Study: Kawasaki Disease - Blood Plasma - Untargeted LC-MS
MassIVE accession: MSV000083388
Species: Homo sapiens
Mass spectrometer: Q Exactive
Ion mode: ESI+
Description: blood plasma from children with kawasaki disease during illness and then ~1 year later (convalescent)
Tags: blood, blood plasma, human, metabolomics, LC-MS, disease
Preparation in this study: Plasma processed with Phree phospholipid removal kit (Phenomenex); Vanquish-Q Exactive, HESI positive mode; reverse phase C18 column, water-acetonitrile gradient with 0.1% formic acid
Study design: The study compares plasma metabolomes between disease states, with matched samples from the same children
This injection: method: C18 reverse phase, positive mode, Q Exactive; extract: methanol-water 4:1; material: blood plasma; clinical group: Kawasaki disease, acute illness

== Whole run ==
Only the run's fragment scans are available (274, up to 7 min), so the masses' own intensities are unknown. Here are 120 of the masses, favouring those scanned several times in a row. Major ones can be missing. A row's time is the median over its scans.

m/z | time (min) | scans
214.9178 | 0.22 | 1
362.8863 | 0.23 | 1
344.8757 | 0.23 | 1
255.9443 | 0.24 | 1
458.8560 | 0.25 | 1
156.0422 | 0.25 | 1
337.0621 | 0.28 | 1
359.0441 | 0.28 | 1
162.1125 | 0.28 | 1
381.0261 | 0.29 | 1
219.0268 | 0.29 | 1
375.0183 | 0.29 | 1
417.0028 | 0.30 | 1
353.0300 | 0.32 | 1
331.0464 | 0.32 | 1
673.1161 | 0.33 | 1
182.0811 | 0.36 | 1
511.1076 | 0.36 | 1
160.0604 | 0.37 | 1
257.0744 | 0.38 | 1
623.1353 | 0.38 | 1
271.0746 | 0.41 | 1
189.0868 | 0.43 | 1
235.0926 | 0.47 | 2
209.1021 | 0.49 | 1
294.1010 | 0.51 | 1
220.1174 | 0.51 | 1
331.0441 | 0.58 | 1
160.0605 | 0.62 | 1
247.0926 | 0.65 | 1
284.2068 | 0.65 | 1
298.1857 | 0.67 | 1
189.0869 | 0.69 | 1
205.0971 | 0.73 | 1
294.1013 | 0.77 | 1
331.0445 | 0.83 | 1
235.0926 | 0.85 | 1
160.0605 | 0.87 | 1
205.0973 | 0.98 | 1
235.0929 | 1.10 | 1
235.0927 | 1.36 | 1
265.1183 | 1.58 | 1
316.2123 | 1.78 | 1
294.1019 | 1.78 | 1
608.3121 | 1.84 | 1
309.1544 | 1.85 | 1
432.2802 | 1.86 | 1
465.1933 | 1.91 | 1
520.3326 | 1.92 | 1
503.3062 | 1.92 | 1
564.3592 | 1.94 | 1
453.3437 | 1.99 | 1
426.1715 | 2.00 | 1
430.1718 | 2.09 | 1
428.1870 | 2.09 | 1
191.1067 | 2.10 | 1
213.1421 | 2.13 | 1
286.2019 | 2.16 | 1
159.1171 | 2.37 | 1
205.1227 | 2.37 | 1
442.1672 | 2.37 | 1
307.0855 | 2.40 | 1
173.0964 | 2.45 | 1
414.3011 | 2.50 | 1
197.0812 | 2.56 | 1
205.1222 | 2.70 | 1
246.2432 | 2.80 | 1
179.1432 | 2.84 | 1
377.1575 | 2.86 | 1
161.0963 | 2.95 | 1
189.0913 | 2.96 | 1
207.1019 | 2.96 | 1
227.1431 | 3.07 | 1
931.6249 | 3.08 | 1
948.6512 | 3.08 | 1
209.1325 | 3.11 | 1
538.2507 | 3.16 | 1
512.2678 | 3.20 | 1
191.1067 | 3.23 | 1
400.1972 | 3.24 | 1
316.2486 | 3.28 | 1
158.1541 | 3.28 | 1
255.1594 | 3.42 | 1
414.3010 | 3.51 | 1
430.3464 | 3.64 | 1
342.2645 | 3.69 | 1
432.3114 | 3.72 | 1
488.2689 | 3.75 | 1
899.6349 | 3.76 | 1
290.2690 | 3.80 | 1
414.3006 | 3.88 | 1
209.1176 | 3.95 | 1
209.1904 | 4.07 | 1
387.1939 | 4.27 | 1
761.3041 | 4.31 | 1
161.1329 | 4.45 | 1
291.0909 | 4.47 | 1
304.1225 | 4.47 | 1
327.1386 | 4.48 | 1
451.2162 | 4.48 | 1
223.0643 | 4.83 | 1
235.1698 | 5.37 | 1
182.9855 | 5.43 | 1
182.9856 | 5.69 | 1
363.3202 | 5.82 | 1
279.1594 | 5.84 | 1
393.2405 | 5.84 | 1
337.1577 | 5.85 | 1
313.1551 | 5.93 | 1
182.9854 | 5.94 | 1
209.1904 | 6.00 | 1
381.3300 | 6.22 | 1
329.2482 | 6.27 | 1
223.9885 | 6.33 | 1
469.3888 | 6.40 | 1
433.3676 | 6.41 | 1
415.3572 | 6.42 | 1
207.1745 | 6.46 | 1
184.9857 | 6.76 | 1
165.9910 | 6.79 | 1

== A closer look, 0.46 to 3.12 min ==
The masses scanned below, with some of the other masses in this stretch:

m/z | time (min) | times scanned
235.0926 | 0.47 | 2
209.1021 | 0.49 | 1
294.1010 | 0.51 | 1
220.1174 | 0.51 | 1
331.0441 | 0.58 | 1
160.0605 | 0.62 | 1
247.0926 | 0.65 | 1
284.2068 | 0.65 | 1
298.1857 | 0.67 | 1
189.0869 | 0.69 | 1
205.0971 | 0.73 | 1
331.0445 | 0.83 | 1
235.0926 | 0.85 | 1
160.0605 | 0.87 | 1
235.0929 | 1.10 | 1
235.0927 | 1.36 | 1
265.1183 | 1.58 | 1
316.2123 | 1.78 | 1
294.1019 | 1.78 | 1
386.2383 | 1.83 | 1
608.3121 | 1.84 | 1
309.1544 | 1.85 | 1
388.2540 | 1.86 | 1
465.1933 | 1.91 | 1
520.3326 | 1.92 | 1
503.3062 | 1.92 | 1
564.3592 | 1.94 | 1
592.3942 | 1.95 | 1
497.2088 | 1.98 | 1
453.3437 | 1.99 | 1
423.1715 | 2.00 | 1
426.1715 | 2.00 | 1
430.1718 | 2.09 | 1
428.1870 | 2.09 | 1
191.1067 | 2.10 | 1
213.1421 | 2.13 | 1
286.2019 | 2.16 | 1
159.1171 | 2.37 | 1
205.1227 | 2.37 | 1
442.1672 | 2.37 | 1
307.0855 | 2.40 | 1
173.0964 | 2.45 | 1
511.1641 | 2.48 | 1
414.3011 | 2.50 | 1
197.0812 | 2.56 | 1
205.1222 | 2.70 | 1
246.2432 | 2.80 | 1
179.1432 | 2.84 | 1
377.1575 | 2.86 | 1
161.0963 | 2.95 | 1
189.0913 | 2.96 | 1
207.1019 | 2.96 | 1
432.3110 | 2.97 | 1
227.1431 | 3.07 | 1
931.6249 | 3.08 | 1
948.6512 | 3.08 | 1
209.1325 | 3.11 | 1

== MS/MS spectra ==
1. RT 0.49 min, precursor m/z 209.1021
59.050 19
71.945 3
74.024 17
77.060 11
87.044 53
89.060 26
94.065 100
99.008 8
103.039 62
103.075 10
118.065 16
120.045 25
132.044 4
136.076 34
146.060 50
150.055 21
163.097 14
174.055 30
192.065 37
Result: Ion formula probably C8H17O6+. Some main peaks are unassigned, so the spectrum may be mixed.

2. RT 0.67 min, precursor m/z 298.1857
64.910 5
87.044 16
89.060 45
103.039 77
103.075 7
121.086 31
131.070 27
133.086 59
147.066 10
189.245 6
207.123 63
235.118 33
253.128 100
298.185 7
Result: C12H28NO7+; most likely C12H24O7 as [M+NH4]+. No structure assigned. (p = 0.97).
Ranked candidates for C12H24O7 [M+NH4]+:
- CCOC(=O)COCCOCCOCCOCCO: 0.48
- none of these: 0.52
Peak formulas, by exact mass:
- 298.185 precursor
- 253.128 C10H21O7+
- 235.118 C10H19O6+
- 207.123 C9H19O5+
- 147.066 C6H11O4+
- 133.086 C6H13O3+
- 131.070 C6H11O3+
- 121.086 C5H13O3+
- 103.075 C5H11O2+
- 103.039 C4H7O3+
- 89.060 C4H9O2+
- 87.044 C4H7O2+

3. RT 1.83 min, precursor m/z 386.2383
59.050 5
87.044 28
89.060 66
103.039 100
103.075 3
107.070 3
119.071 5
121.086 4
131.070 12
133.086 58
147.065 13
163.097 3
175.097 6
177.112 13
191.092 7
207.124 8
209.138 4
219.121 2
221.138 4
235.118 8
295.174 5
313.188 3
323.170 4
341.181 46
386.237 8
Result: C16H36NO9+; most likely C16H32O9 as [M+NH4]+. No structure assigned. (p = 0.97).
Ranked candidates for C16H32O9 [M+NH4]+:
- CCOC(=O)COCCOCCOCCOCCOCCOCCO: 0.14
- none of these: 0.86
Peak formulas, by exact mass:
- 386.237 precursor
- 341.181 C14H29O9+
- 323.170 C14H27O8+
- 295.174 C13H27O7+
- 221.138 C10H21O5+
- 207.124 C9H19O5+
- 191.092 C8H15O5+
- 177.112 C8H17O4+
- 175.097 C8H15O4+
- 147.065 C6H11O4+
- 133.086 C6H13O3+
- 131.070 C6H11O3+
- 121.086 C5H13O3+
- 119.071 C5H11O3+
- 103.039 C4H7O3+
- 89.060 C4H9O2+
- 87.044 C4H7O2+
- 59.050 C3H7O+

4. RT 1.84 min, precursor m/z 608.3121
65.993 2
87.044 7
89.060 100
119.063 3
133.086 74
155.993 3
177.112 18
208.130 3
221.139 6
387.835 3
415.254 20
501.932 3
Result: C24H50NO16+; most likely C24H46O16 as [M+NH4]+. No structure assigned. (p = 0.96). Class: Organooxygen compounds.
Ranked candidates for C24H46O16 [M+NH4]+:
- O=C(O)C1OC(OCCOCCOCCOCCOCCOCCOCCOCCOCCO)C(O)C(O)C1O (in silico): 0.12
- none of these: 0.88
Peak formulas, by exact mass:
- 415.254 C18H39O10+
- 221.139 C10H21O5+
- 177.112 C8H17O4+
- 133.086 C6H13O3+
- 89.060 C4H9O2+
- 87.044 C4H7O2+

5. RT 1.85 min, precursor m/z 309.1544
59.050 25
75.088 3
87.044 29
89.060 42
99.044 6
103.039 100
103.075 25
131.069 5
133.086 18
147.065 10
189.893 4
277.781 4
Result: Ion formula probably C13H25O8+. (p = 0.79).
Peak formulas, by exact mass:
- 147.065 C6H11O4+
- 133.086 C6H13O3+
- 131.069 C6H11O3+
- 103.075 C5H11O2+
- 103.039 C4H7O3+
- 99.044 C5H7O2+
- 89.060 C4H9O2+
- 87.044 C4H7O2+
- 59.050 C3H7O+

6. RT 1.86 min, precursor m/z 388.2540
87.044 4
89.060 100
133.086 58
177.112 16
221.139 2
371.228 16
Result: [M+NH4]+ of C16H34O9: Octaethylene glycol, OCCOCCOCCOCCOCCOCCOCCOCCO. (p = 0.91).
Ranked candidates for C16H34O9 [M+NH4]+:
- Octaethylene glycol, OCCOCCOCCOCCOCCOCCOCCOCCO: 0.91
- none of these: 0.09
Peak formulas, by exact mass:
- 371.228 C16H35O9+
- 177.112 C8H17O4+ (*CCOCCOCCOCCO)
- 133.086 C6H13O3+ (*CCOCCOCCO)
- 89.060 C4H9O2+ (*CCOCCO)

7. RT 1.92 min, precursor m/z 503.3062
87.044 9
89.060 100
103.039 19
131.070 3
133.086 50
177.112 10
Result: Putatively undecaethylene glycol (C22H46O12, [M+H]+): OCCOCCOCCOCCOCCOCCOCCOCCOCCOCCOCCO A positional isomer or stereoisomer could give the same spectrum.
Peak formulas, by exact mass:
- 177.112 C8H17O4+ (*CCOCCOCCOCCO)
- 133.086 C6H13O3+ (*CCOCCOCCO)
- 131.070 C6H11O3+
- 89.060 C4H9O2+ (*CCOCCO)
- 87.044 C4H7O2+

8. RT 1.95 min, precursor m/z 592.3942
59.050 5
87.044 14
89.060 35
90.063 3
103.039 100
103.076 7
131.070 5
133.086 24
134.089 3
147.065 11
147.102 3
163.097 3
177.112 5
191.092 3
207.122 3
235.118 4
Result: C26H58NO13+; most likely C26H54O13 as [M+NH4]+. No structure assigned. (p = 0.89). Class: Organooxygen compounds.
Peak formulas, by exact mass:
- 235.118 C10H19O6+
- 177.112 C8H17O4+
- 147.065 C6H11O4+
- 133.086 C6H13O3+
- 131.070 C6H11O3+
- 103.076 C5H11O2+
- 103.039 C4H7O3+
- 89.060 C4H9O2+
- 87.044 C4H7O2+
- 59.050 C3H7O+

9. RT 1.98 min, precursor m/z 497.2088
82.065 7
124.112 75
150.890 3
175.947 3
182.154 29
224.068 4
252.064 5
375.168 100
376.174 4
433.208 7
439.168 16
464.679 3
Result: Small ions: 124.112 C8H14N+, 82.065 C5H8N+.

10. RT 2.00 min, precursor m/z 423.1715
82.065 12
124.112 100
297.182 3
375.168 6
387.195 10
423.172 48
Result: C18H32ClN2O5S+; most likely C18H31ClN2O5S as [M+H]+. No structure assigned. (p = 0.96).
Peak formulas, by exact mass:
- 423.172 precursor
- 387.195 C18H31N2O5S+
- 375.168 C17H28ClN2O5+
- 124.112 C8H14N+
- 82.065 C5H8N+

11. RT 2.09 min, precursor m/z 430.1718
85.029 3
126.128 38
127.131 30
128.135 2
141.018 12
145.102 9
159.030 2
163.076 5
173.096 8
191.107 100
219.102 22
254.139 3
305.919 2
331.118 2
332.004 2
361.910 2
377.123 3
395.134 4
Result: The ion is C19H28NO10+. (p = 0.99).
Peak formulas, by exact mass:
- 219.102 C13H15O3+
- 191.107 C12H15O2+
- 173.096 C12H13O+
- 163.076 C10H11O2+
- 145.102 C11H13+
- 141.018 C6H5O4+

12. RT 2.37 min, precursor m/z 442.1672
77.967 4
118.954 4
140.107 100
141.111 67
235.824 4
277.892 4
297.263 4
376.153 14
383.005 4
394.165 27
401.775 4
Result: Precursor loses CH4S to 394.165. Small ions: 140.107 C8H14NO+.

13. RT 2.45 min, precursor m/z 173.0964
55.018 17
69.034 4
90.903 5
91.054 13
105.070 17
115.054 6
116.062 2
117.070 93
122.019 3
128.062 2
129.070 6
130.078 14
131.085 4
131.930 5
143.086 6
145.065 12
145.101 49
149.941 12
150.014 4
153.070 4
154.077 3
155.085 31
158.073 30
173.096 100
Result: The ion is C12H13O+. May be an in-source fragment. (p = 1.00).
Peak formulas, by exact mass:
- 173.096 precursor
- 158.073 C11H10O+•
- 155.085 C12H11+
- 145.101 C11H13+
- 145.065 C10H9O+
- 143.086 C11H11+
- 131.085 C10H11+
- 130.078 C10H10+•
- 129.070 C10H9+
- 117.070 C9H9+
- 115.054 C9H7+
- 105.070 C8H9+
- 91.054 C7H7+
- 55.018 C3H3O+

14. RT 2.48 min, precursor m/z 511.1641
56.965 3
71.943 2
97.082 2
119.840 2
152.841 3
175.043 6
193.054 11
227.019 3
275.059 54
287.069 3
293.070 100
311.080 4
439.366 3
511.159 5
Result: Formula candidates: C24H31O10S+, score 0.11.

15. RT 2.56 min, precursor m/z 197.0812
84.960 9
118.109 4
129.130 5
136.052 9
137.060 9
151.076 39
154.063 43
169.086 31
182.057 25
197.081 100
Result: C10H13O4+; most likely C10H12O4 as [M+H]+. No structure assigned. (p = 0.96).
Ranked candidates for C10H12O4 [M+H]+:
- 2,6-dimethoxy-3,5-dimethylcyclohexa-2,5-diene-1,4-dione, COC1=C(C)C(=O)C(C)=C(OC)C1=O: 0.07
- Aurantiogliocladin, COC1=C(OC)C(=O)C(C)=C(C)C1=O: 0.05
- 4,5-dimethoxy-3,6-dimethylcyclohexa-3,5-diene-1,2-dione, COC1=C(C)C(=O)C(=O)C(C)=C1OC: 0.04
- none of these: 0.84
Peak formulas, by exact mass:
- 197.081 precursor
- 182.057 C9H10O4+•
- 169.086 C9H13O3+
- 154.063 C8H10O3+•
- 151.076 C9H11O2+
- 137.060 C8H9O2+
- 136.052 C8H8O2+•

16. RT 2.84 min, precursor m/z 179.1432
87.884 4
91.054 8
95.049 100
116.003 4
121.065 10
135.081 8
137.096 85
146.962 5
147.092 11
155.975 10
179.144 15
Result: C12H19O+; most likely C12H18O as [M+H]+. No structure assigned. (p = 0.99).
Ranked candidates for C12H18O [M+H]+:
- 2,5-Diisopropylphenol, CC(C)c1ccc(C(C)C)c(O)c1: 0.16
- 1-propan-2-yl-4-propan-2-yloxybenzene, CC(C)Oc1ccc(C(C)C)cc1: 0.08
- Propofol, CC(C)c1cccc(C(C)C)c1O: 0.05
- 2,6-dipropylphenol, CCCc1cccc(CCC)c1O: 0.04
- none of these: 0.67
Peak formulas, by exact mass:
- 179.144 precursor
- 137.096 C9H13O+
- 135.081 C9H11O+
- 121.065 C8H9O+
- 95.049 C6H7O+
- 91.054 C7H7+

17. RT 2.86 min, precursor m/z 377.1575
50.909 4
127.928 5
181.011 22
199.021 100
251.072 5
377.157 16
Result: C18H26NaO7+; most likely C18H26O7 as [M+Na]+. No structure assigned. (p = 0.77).
Ranked candidates for C18H26O7 [M+Na]+:
- Propofol .beta.-Glucuronide, CC(C)c1cccc(C(C)C)c1OC1OC(C(=O)O)C(O)C(O)C1O: 0.43
- none of these: 0.57
Peak formulas, by exact mass:
- 377.157 precursor
- 199.021 C6H8NaO6+
- 181.011 C6H6NaO5+

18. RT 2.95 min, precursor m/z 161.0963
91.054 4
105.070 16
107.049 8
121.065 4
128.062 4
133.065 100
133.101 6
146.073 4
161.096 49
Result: The ion is C11H13O+. (p = 1.00).
Peak formulas, by exact mass:
- 161.096 precursor
- 133.101 C10H13+
- 133.065 C9H9O+
- 121.065 C8H9O+
- 107.049 C7H7O+
- 105.070 C8H9+

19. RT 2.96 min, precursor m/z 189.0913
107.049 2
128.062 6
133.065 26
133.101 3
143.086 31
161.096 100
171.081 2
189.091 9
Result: The ion is C12H13O2+. (p = 0.92).
Peak formulas, by exact mass:
- 189.091 precursor
- 161.096 C11H13O+
- 143.086 C11H11+
- 133.065 C9H9O+

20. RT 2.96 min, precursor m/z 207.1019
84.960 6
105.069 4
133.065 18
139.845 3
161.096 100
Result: C12H15O3+; most likely C12H14O3 as [M+H]+. No structure assigned. (p = 0.79).
Ranked candidates for C12H14O3 [M+H]+:
- 2-(2-ethyl-2,3-dihydro-1-benzofuran-5-yl)acetic acid, CCC1Cc2cc(CC(=O)O)ccc2O1: 0.11
- none of these: 0.89
Peak formulas, by exact mass:
- 161.096 C11H13O+
- 133.065 C9H9O+
- 105.069 C8H9+

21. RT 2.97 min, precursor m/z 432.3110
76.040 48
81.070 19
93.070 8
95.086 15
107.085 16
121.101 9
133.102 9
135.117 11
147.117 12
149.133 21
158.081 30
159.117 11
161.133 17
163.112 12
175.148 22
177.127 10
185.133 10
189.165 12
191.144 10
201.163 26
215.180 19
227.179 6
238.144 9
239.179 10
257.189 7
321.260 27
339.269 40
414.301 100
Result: C26H43NO5, seen as [M+H-H2O]+. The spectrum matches Glycoursodeoxycholic acid, C12(C)CCC3C(C(O)CC4CC(O)CCC43C)C1CCC2C(C)CCC(=O)NCC(=O)O (MSI level 2).
Peak formulas, by exact mass:
- 414.301 C26H40NO3+
- 339.269 C24H35O+
- 238.144 C13H20NO3+
- 227.179 C17H23+
- 215.180 C16H23+
- 201.163 C15H21+
- 191.144 C13H19O+
- 189.165 C14H21+
- 185.133 C14H17+
- 177.127 C12H17O+
- 175.148 C13H19+
- 163.112 C11H15O+
- 161.133 C12H17+
- 159.117 C12H15+
- 158.081 C7H12NO3+ (*C(C)CCC(=O)NCC(=O)O)
- 149.133 C11H17+
- 147.117 C11H15+
- 135.117 C10H15+
- 133.102 C10H13+
- 121.101 C9H13+
- 107.085 C8H11+
- 95.086 C7H11+
- 93.070 C7H9+
- 81.070 C6H9+
- 76.040 C2H6NO2+

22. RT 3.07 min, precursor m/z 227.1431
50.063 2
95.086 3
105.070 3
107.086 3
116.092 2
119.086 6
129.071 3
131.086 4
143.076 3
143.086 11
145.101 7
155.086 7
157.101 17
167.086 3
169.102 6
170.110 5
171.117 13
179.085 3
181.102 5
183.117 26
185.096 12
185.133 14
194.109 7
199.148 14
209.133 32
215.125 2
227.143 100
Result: The ion is C16H19O+. (p = 1.00).
Peak formulas, by exact mass:
- 227.143 precursor
- 209.133 C16H17+
- 199.148 C15H19+
- 194.109 C15H14+•
- 185.133 C14H17+
- 185.096 C13H13O+
- 183.117 C14H15+
- 179.085 C14H11+
- 171.117 C13H15+
- 170.110 C13H14+•
- 169.102 C13H13+
- 167.086 C13H11+
- 157.101 C12H13+
- 155.086 C12H11+
- 145.101 C11H13+
- 143.086 C11H11+
- 131.086 C10H11+
- 129.071 C10H9+
- 119.086 C9H11+
- 107.086 C8H11+
- 105.070 C8H9+
- 95.086 C7H11+

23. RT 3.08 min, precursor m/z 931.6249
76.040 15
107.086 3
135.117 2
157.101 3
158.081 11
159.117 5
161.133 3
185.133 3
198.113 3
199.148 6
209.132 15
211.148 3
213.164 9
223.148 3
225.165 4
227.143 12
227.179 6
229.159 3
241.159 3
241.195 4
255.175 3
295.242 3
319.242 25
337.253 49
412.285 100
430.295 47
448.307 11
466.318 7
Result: The ion is C52H87N2O12+. (p = 1.00).
Peak formulas, by exact mass:
- 466.318 C26H44NO6+
- 448.307 C26H42NO5+
- 430.295 C26H40NO4+
- 412.285 C26H38NO3+
- 337.253 C24H33O+
- 319.242 C24H31+
- 241.195 C18H25+
- 227.179 C17H23+
- 227.143 C16H19O+
- 213.164 C16H21+
- 209.132 C16H17+
- 199.148 C15H19+
- 159.117 C12H15+
- 158.081 C7H12NO3+
- 76.040 C2H6NO2+

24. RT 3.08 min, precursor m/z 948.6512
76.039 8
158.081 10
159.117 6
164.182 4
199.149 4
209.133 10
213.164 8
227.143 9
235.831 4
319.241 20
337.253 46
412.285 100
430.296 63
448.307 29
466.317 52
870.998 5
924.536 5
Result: [2M+NH4]+ of C26H43NO6; best candidate, uncertain: glycocholic acid, CC(CCC(=O)NCC(=O)O)C1CCC2C3C(O)CC4CC(O)CCC4(C)C3CC(O)C12C. Another ion of the same compound would help confirm this. (p = 0.63).
Peak formulas, by exact mass:
- 466.317 C26H44NO6+
- 448.307 C26H42NO5+
- 430.296 C26H40NO4+
- 412.285 C26H38NO3+
- 337.253 C24H33O+
- 319.241 C24H31+
- 227.143 C16H19O+
- 213.164 C16H21+
- 209.133 C16H17+
- 159.117 C12H15+
- 158.081 C7H12NO3+
- 76.039 C2H6NO2+

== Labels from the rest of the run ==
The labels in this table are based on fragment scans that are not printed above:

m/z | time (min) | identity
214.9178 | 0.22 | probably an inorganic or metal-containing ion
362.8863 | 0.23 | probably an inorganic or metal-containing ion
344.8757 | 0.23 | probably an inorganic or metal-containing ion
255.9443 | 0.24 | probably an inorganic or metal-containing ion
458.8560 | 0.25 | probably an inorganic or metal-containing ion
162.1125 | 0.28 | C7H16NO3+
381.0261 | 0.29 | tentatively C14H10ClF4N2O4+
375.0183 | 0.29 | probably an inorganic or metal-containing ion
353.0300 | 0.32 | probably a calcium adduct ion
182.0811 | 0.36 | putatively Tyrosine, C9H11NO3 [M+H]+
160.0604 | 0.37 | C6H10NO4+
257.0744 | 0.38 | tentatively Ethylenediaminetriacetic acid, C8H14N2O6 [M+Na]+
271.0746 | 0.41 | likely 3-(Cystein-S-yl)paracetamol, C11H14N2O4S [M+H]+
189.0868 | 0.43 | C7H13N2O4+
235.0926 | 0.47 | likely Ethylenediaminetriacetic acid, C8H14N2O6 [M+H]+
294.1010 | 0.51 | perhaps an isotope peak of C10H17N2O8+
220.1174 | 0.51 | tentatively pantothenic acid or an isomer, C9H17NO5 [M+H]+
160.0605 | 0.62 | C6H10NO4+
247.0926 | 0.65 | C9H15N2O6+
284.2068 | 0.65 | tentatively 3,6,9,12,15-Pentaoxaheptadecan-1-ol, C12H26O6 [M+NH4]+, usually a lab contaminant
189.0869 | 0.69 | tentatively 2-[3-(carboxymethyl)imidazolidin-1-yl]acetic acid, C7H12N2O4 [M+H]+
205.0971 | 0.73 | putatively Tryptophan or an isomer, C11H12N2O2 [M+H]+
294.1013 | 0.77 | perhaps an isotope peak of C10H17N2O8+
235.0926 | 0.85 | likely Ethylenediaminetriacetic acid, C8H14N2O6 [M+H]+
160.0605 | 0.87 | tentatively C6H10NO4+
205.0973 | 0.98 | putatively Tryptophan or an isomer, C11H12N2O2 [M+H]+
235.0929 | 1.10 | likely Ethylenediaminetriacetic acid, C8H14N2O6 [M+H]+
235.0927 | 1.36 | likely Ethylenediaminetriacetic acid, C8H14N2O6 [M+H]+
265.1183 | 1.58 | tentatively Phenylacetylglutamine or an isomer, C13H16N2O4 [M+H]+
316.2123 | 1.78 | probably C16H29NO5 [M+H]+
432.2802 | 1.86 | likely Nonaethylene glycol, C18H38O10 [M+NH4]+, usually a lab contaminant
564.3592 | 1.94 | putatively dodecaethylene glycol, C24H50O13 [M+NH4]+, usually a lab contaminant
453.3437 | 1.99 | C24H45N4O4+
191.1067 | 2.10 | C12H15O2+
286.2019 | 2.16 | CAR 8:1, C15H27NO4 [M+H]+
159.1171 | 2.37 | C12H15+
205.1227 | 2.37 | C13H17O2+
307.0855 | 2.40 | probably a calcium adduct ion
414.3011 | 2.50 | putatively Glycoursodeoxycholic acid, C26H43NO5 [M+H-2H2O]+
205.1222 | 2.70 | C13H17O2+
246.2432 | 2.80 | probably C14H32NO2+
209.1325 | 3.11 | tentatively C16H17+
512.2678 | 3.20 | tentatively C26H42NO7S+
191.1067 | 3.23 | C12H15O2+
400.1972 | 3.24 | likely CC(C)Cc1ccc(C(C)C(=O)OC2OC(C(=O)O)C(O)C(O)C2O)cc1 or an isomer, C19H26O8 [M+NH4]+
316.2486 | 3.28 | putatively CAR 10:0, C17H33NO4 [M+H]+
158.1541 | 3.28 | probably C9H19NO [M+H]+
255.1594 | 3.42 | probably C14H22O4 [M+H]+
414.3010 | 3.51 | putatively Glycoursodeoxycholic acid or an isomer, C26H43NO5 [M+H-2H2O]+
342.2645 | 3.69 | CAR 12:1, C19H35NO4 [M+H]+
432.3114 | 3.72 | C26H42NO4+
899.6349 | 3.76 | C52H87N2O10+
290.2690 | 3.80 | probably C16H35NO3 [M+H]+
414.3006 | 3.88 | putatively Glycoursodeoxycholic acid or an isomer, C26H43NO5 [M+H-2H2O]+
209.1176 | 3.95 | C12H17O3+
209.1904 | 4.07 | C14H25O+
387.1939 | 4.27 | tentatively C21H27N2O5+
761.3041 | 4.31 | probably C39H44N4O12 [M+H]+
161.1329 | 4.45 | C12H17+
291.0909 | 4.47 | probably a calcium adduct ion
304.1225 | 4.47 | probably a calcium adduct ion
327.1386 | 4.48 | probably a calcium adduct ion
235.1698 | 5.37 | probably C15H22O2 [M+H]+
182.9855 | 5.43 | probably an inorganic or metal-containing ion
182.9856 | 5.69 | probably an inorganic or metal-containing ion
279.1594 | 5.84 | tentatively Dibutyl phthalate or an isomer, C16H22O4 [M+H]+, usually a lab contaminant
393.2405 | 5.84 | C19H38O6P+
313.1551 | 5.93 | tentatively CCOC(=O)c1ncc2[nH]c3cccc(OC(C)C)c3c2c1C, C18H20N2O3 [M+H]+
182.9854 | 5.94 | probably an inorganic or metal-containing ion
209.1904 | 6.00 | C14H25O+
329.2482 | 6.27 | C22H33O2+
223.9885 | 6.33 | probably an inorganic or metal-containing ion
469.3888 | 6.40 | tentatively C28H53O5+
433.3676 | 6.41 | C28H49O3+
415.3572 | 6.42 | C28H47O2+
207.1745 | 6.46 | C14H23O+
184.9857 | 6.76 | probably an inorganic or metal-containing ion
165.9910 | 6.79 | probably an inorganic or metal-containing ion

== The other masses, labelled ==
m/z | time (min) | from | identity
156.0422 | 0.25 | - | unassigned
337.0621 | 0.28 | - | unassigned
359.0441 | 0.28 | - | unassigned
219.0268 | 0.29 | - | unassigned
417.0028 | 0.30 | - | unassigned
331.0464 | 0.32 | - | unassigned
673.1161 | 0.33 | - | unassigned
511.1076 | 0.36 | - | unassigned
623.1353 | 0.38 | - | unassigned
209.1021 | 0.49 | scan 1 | tentatively C8H17O6+ (the spectrum may be mixed)
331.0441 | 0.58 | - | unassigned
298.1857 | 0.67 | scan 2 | probably C12H24O7 [M+NH4]+
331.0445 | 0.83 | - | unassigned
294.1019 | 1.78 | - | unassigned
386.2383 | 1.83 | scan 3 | probably C16H32O9 [M+NH4]+
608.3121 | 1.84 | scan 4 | probably C24H46O16 [M+NH4]+
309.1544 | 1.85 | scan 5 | tentatively C13H25O8+
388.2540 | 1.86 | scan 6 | Octaethylene glycol, C16H34O9 [M+NH4]+, usually a lab contaminant
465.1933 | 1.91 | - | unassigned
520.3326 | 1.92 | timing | probably [M+NH4]+ of the molecule that gives 503.3062 (putatively undecaethylene glycol), usually a lab contaminant
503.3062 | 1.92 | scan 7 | putatively undecaethylene glycol, C22H46O12 [M+H]+, usually a lab contaminant
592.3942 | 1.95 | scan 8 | probably C26H54O13 [M+NH4]+
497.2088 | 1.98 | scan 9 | unassigned
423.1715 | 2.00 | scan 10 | probably C18H31ClN2O5S [M+H]+
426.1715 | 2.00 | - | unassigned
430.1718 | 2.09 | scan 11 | C19H28NO10+
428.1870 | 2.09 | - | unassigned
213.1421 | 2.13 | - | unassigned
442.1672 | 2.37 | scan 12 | unassigned
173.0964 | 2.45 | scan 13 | C12H13O+
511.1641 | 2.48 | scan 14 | unassigned
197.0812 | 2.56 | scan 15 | probably C10H12O4 [M+H]+
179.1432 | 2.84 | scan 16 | probably C12H18O [M+H]+
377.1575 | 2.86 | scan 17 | probably C18H26O7 [M+Na]+
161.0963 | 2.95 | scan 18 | C11H13O+
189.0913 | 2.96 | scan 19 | C12H13O2+
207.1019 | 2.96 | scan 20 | probably C12H14O3 [M+H]+
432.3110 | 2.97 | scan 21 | putatively Glycoursodeoxycholic acid, C26H43NO5 [M+H-H2O]+
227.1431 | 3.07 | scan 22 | C16H19O+
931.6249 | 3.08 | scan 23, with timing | probably [2M+H]+ of the molecule that gives 948.6512 (tentatively glycocholic acid)
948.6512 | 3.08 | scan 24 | tentatively glycocholic acid, C26H43NO6 [2M+NH4]+
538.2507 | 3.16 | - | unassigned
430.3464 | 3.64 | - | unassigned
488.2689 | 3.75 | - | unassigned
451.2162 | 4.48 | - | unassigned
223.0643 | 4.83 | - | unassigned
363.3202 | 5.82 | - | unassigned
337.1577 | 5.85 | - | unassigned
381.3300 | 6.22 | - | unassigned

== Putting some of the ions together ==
- At 1.92 min, 2 masses probably come from one molecule, putatively undecaethylene glycol (C22H46O12), usually a lab contaminant: 503.3062 [M+H]+ and 520.3326 [M+NH4]+.
- At 3.08 min, 2 masses probably come from one molecule, tentatively glycocholic acid (C26H43NO6): 948.6512 [2M+NH4]+ and 931.6249 [2M+H]+.